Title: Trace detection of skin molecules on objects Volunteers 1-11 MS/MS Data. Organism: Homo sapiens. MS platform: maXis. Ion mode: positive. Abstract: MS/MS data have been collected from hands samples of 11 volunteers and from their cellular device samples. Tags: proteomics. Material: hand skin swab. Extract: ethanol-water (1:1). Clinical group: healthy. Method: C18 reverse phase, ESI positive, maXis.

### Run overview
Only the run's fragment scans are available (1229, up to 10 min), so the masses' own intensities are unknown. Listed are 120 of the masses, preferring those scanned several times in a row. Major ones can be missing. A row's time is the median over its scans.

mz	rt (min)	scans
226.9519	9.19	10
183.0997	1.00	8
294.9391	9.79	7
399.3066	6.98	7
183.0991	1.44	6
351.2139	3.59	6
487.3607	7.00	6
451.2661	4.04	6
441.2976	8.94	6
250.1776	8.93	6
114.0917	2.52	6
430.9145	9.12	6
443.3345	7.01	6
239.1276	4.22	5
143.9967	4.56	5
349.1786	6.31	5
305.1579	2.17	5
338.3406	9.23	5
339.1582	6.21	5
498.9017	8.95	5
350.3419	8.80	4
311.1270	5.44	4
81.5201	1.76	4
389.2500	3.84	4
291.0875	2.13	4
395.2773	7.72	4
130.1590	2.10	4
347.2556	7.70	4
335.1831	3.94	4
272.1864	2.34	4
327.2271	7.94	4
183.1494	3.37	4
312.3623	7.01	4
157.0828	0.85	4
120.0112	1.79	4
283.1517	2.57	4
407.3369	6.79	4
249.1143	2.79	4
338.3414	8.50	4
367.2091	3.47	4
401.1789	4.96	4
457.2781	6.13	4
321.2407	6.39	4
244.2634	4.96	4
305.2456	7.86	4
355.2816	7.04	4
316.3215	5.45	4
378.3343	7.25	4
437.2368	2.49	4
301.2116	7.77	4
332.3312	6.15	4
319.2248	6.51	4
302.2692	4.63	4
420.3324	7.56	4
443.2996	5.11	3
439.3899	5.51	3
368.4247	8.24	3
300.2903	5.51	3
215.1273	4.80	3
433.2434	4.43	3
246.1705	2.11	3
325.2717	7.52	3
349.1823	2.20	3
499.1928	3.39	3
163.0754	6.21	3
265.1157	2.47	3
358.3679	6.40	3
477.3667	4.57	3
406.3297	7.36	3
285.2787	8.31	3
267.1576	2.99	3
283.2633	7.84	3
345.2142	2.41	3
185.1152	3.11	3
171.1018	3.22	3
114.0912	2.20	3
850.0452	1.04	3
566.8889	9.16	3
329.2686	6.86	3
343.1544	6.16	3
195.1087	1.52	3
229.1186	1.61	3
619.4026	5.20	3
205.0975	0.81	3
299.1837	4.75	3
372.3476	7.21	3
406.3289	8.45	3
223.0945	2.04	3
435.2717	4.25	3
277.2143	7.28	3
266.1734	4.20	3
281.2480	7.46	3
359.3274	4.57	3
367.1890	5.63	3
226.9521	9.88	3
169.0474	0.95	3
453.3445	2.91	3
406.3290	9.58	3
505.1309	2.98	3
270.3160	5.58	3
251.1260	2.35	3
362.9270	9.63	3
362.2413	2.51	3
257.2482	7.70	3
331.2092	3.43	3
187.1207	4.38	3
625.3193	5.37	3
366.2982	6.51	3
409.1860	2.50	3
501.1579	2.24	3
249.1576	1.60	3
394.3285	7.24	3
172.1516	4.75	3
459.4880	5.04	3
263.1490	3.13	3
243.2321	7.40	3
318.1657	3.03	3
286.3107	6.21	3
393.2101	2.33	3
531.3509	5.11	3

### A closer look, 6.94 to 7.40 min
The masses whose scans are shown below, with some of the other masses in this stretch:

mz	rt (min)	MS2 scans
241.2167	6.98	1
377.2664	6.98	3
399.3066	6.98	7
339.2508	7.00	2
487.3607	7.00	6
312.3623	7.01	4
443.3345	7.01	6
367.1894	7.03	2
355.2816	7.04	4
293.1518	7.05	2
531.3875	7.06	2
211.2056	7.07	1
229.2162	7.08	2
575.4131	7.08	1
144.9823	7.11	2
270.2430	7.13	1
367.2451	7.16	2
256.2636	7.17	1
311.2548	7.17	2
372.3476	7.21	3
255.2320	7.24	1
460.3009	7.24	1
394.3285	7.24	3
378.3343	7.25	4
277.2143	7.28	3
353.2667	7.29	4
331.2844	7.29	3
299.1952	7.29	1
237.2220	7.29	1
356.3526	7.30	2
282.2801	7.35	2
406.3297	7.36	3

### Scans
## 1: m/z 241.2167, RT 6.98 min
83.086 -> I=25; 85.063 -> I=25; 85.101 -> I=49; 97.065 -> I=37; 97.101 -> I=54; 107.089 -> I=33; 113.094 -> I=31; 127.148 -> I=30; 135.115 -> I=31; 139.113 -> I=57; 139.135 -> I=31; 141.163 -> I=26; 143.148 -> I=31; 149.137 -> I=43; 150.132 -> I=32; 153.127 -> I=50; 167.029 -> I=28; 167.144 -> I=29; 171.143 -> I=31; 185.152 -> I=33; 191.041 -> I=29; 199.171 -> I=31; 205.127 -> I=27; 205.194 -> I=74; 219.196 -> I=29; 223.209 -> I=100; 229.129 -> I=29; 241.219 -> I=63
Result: Neutral losses: 2 H2O to 205.194, C4H8 to 185.152. Low-mass fragments fit 167.144 C11H19O+, 141.163 C10H21+, 127.148 C9H19+, 97.101 C7H13+, 85.101 C6H13+, 83.086 C6H11+. No confident formula. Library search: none.

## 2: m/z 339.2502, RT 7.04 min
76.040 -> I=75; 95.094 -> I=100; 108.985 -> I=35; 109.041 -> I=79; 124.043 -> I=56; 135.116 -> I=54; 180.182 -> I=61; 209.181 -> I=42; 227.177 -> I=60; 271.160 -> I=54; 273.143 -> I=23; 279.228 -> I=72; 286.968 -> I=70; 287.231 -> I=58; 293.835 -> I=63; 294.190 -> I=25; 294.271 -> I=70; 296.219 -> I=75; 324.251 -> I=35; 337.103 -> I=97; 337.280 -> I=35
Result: Neutral losses: C2H7N to 294.190. Low-mass fragments fit 135.116 C10H15+, 76.040 C2H6NO2+. No confident formula. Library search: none.

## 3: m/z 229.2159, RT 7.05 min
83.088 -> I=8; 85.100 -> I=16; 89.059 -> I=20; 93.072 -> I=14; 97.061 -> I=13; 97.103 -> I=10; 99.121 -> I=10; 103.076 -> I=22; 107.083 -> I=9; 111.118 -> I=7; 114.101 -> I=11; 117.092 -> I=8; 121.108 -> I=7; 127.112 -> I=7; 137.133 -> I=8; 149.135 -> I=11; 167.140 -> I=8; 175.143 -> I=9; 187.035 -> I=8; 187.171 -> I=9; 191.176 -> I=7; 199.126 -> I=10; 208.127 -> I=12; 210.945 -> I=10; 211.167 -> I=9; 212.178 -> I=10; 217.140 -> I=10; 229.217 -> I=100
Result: Low-mass fragments fit 127.112 C8H15O+, 117.092 C6H13O2+, 111.118 C8H15+, 103.076 C5H11O2+, 89.059 C4H9O2+, 85.100 C6H13+. Commonly read as 89.059 (polyethylene glycol unit), though other structures fit. No confident formula. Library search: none.

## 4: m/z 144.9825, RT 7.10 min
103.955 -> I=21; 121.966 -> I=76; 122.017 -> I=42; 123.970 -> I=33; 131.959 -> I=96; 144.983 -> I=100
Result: Best ion formula, uncertain: C2H7ClO3P+. Much of the strong signal is not assigned to this ion.

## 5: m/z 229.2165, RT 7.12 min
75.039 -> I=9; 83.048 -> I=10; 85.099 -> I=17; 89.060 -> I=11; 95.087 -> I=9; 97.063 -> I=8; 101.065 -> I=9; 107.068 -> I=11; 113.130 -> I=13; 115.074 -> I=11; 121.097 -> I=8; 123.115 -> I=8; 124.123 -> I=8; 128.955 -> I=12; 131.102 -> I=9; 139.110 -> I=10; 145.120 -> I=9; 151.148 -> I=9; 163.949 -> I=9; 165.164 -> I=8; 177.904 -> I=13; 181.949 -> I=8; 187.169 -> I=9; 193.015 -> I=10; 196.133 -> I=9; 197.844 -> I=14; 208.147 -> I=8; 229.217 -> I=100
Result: The ion is C14H29O2+. This scan alone may not settle the call.

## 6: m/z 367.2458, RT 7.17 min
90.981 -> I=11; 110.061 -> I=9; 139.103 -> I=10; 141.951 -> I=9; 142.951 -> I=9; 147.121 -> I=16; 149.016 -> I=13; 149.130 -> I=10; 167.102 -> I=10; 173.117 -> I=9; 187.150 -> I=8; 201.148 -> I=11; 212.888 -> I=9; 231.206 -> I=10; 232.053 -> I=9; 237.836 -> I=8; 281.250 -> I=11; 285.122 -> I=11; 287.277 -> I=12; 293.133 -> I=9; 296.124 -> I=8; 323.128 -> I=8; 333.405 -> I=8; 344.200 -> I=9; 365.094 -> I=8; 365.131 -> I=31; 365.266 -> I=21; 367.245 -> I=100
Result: Neutral losses: HPO3 to 287.277. Low-mass fragments fit 110.061 C6H8NO+. No confident formula. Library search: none.

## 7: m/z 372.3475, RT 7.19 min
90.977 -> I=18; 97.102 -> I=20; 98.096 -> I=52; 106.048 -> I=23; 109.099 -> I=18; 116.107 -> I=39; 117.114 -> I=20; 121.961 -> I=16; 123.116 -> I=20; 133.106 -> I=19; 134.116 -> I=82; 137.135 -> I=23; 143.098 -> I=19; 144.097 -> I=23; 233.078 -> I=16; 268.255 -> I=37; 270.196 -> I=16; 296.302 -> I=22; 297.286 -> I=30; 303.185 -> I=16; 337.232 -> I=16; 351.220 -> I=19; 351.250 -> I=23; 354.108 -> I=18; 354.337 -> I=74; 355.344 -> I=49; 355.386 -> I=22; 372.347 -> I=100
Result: Best ion formula, uncertain: C22H46NO3+. This scan alone may not settle the call. Much of the strong signal is not assigned to this ion.

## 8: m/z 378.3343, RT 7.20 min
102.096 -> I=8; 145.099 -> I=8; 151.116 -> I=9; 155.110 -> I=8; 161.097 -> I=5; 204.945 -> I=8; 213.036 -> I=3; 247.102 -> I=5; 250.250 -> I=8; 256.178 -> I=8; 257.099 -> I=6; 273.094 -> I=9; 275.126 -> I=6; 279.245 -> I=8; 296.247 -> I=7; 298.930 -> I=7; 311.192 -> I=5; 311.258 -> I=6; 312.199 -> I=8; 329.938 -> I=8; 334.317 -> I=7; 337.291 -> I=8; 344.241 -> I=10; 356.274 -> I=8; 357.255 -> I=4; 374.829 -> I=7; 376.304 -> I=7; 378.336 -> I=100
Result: Best ion formula, uncertain: C22H45NNaO2+. This ion alone may not settle the call.

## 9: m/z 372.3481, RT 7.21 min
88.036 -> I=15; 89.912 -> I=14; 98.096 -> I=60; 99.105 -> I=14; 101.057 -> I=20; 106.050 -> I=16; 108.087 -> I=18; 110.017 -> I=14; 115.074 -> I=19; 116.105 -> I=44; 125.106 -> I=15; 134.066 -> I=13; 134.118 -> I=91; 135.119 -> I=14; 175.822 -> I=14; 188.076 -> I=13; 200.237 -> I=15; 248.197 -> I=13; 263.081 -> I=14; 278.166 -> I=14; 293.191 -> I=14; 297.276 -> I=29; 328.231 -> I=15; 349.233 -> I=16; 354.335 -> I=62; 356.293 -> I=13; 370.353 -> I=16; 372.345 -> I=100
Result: The ion is C22H46NO3+. This scan alone may not settle the call.

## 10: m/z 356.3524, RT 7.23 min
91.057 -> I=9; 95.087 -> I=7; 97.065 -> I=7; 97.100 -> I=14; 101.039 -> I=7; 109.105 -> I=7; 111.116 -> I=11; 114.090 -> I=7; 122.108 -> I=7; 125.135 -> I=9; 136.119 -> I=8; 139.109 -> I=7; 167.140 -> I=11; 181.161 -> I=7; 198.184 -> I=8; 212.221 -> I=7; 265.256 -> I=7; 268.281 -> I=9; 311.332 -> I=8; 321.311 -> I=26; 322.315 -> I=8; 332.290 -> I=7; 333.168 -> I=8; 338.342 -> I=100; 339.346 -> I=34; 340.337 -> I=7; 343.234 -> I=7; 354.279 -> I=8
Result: The ion is C22H46NO2+. This scan alone may not settle the call. Estimated probability 0.93.
Annotated peaks: 338.342: C22H44NO+; 311.332: C21H43O+; 198.184: C12H24NO+; 111.116: C8H15+; 97.100: C7H13+; 97.065: C6H9O+

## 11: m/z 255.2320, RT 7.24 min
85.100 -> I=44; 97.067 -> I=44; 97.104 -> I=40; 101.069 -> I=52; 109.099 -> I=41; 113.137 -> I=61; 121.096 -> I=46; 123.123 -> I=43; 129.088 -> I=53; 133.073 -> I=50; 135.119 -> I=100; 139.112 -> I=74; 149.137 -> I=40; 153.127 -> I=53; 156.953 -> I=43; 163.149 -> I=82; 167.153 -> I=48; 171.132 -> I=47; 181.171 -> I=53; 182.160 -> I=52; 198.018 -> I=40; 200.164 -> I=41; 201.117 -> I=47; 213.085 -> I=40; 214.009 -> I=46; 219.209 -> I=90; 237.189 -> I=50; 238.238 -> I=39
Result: Best ion formula, uncertain: C16H31O2+. This scan alone may not settle the call. Much of the strong signal is not assigned to this ion.

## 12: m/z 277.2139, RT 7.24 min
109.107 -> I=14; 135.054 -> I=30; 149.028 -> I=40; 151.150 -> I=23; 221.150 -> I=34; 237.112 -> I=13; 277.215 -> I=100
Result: Best ion formula, uncertain: C16H30NaO2+. This ion alone may not settle the call.

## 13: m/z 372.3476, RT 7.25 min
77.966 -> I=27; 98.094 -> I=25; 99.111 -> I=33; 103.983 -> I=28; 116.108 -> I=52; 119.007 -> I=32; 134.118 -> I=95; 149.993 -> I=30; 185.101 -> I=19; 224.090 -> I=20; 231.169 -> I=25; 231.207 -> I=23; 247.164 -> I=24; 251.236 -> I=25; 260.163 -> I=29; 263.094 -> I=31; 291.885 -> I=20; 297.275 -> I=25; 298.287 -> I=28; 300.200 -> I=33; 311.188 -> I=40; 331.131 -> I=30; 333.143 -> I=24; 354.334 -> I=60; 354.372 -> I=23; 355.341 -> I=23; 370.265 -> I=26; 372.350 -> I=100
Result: The ion is C22H46NO3+. This scan alone may not settle the call. Much of the strong signal is not assigned to this ion.

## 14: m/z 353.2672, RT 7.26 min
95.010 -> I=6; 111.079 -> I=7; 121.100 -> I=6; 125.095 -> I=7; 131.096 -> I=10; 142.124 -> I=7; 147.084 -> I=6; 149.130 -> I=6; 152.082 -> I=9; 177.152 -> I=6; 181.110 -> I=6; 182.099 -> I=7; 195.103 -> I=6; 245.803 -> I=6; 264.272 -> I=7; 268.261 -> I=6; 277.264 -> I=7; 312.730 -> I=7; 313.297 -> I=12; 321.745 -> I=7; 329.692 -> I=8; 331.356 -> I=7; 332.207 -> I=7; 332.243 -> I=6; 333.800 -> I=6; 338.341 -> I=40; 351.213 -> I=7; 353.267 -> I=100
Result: Best ion formula, uncertain: C19H38NaO4+. This ion alone may not settle the call.

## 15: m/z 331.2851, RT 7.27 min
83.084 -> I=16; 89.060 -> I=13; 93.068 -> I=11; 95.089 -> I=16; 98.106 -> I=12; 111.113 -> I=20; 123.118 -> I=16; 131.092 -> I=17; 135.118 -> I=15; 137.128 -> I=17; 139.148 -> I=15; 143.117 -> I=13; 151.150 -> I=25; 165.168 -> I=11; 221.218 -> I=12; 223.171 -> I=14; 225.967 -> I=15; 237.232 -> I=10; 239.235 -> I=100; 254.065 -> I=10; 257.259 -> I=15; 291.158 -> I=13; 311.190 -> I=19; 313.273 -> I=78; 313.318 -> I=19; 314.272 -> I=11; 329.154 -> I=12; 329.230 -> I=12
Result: A weak lead: MG 16:0, C19H38O4, [M+H]+. Much of the strong signal is not assigned to this ion.

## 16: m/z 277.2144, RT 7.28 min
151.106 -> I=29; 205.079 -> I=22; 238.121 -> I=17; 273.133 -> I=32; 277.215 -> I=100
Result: Best ion formula, uncertain: C16H30NaO2+. This ion alone may not settle the call.

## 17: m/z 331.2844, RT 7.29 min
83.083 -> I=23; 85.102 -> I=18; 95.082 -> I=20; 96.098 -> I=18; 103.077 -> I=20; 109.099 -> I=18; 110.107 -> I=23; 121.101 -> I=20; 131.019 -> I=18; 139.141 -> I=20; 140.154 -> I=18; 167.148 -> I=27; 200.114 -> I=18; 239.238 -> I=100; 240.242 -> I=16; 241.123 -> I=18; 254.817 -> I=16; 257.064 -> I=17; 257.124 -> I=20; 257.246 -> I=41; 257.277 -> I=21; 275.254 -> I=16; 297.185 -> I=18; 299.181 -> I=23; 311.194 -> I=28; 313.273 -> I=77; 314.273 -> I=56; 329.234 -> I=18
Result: Best ion formula, uncertain: C19H39O4+. This scan alone may not settle the call. Much of the strong signal is not assigned to this ion.

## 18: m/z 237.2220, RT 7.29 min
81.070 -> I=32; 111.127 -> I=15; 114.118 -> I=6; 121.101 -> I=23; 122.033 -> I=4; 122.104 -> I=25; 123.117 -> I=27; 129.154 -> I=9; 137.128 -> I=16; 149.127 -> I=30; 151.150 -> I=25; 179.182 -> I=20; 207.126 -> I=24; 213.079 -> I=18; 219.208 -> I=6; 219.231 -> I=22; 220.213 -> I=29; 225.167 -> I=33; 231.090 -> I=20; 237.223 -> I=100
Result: Best ion formula, uncertain: C16H29O+. This ion alone may not settle the call. Much of the strong signal is not assigned to this ion.

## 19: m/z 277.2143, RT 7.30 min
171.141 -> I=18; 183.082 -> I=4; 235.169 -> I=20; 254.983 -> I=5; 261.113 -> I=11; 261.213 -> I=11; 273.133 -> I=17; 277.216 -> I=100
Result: Best ion formula, uncertain: C16H30NaO2+. This ion alone may not settle the call.

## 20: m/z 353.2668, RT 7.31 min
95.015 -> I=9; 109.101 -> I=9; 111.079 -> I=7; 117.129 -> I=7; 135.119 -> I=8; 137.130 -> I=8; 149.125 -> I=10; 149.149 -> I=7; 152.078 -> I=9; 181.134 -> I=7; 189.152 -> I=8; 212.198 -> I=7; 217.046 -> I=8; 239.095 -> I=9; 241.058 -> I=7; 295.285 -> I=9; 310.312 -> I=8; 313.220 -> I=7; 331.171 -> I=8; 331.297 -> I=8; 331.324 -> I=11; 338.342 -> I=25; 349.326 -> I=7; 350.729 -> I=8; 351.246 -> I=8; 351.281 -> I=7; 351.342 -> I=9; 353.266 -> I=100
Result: Comes out with scan 15, and together they fit one molecule, C19H38O4, as [M+H]+ there and [M+Na]+ here. So this ion is probably C19H38NaO4+.

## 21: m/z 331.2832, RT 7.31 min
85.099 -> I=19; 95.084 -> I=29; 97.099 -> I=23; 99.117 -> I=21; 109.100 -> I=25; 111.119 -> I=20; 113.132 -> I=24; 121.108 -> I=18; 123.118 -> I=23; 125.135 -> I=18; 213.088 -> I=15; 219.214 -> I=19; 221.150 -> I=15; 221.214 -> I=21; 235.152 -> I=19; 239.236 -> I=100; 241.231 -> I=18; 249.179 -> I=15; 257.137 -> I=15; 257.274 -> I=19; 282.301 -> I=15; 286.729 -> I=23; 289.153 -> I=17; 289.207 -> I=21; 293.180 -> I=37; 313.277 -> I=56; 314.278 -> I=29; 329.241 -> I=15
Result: Low-mass fragments fit 123.118 C9H15+, 113.132 C8H17+, 99.117 C7H15+. No confident formula. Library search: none.

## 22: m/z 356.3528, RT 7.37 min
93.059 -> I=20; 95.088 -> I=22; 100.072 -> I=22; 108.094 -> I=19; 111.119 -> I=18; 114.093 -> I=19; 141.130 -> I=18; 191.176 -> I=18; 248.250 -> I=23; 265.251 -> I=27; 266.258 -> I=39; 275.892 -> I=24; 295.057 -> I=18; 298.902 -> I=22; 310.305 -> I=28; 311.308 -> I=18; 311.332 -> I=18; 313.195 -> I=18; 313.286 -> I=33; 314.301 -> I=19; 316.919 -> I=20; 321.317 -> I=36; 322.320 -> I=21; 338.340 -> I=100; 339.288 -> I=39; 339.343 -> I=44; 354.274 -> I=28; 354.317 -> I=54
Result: Best ion formula, uncertain: C22H46NO2+. This scan alone may not settle the call. Much of the strong signal is not assigned to this ion.

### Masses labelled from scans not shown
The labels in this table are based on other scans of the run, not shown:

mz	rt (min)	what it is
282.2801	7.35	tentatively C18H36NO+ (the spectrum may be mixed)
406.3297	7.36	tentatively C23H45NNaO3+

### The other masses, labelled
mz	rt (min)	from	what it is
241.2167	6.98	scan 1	unknown
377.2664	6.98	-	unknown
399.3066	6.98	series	probably an ethoxylated polymer, in a series 44.026 Da apart in neutral mass
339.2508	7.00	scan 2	unknown
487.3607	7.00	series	probably an ethoxylated polymer, in a series 44.026 Da apart in neutral mass
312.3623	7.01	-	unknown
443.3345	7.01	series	probably an ethoxylated polymer, in a series 44.026 Da apart in neutral mass
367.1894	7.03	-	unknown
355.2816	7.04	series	probably an ethoxylated polymer, in a series 44.026 Da apart in neutral mass
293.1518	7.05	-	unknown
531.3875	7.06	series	probably an ethoxylated polymer, in a series 44.026 Da apart in neutral mass
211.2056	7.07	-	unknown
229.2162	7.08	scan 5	probably C14H29O2+
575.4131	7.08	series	probably an ethoxylated polymer, in a series 44.026 Da apart in neutral mass
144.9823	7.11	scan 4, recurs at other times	tentatively C2H7ClO3P+ (the spectrum may be mixed) (perhaps background, or a peak's tail)
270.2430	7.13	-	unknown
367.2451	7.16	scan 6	unknown
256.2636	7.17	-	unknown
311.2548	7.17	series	probably an ethoxylated polymer, in a series 44.026 Da apart in neutral mass
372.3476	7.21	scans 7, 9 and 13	tentatively C22H46NO3+ (the spectrum may be mixed)
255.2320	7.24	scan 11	tentatively C16H31O2+ (the spectrum may be mixed)
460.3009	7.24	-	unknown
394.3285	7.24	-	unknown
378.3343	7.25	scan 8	tentatively C22H45NNaO2+
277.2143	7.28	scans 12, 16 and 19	tentatively C16H30NaO2+
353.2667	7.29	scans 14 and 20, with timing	probably [M+Na]+ of the molecule that gives 331.2844 (tentatively MG 16:0)
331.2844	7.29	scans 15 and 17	tentatively MG 16:0, C19H38O4 [M+H]+ (the spectrum may be mixed)
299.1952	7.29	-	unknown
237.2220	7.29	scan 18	tentatively C16H29O+ (the spectrum may be mixed)
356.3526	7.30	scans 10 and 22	probably C22H46NO2+

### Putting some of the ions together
- At 7.29 min, 2 masses probably come from one molecule, tentatively MG 16:0 (C19H38O4): 331.2844 [M+H]+ and 353.2667 [M+Na]+.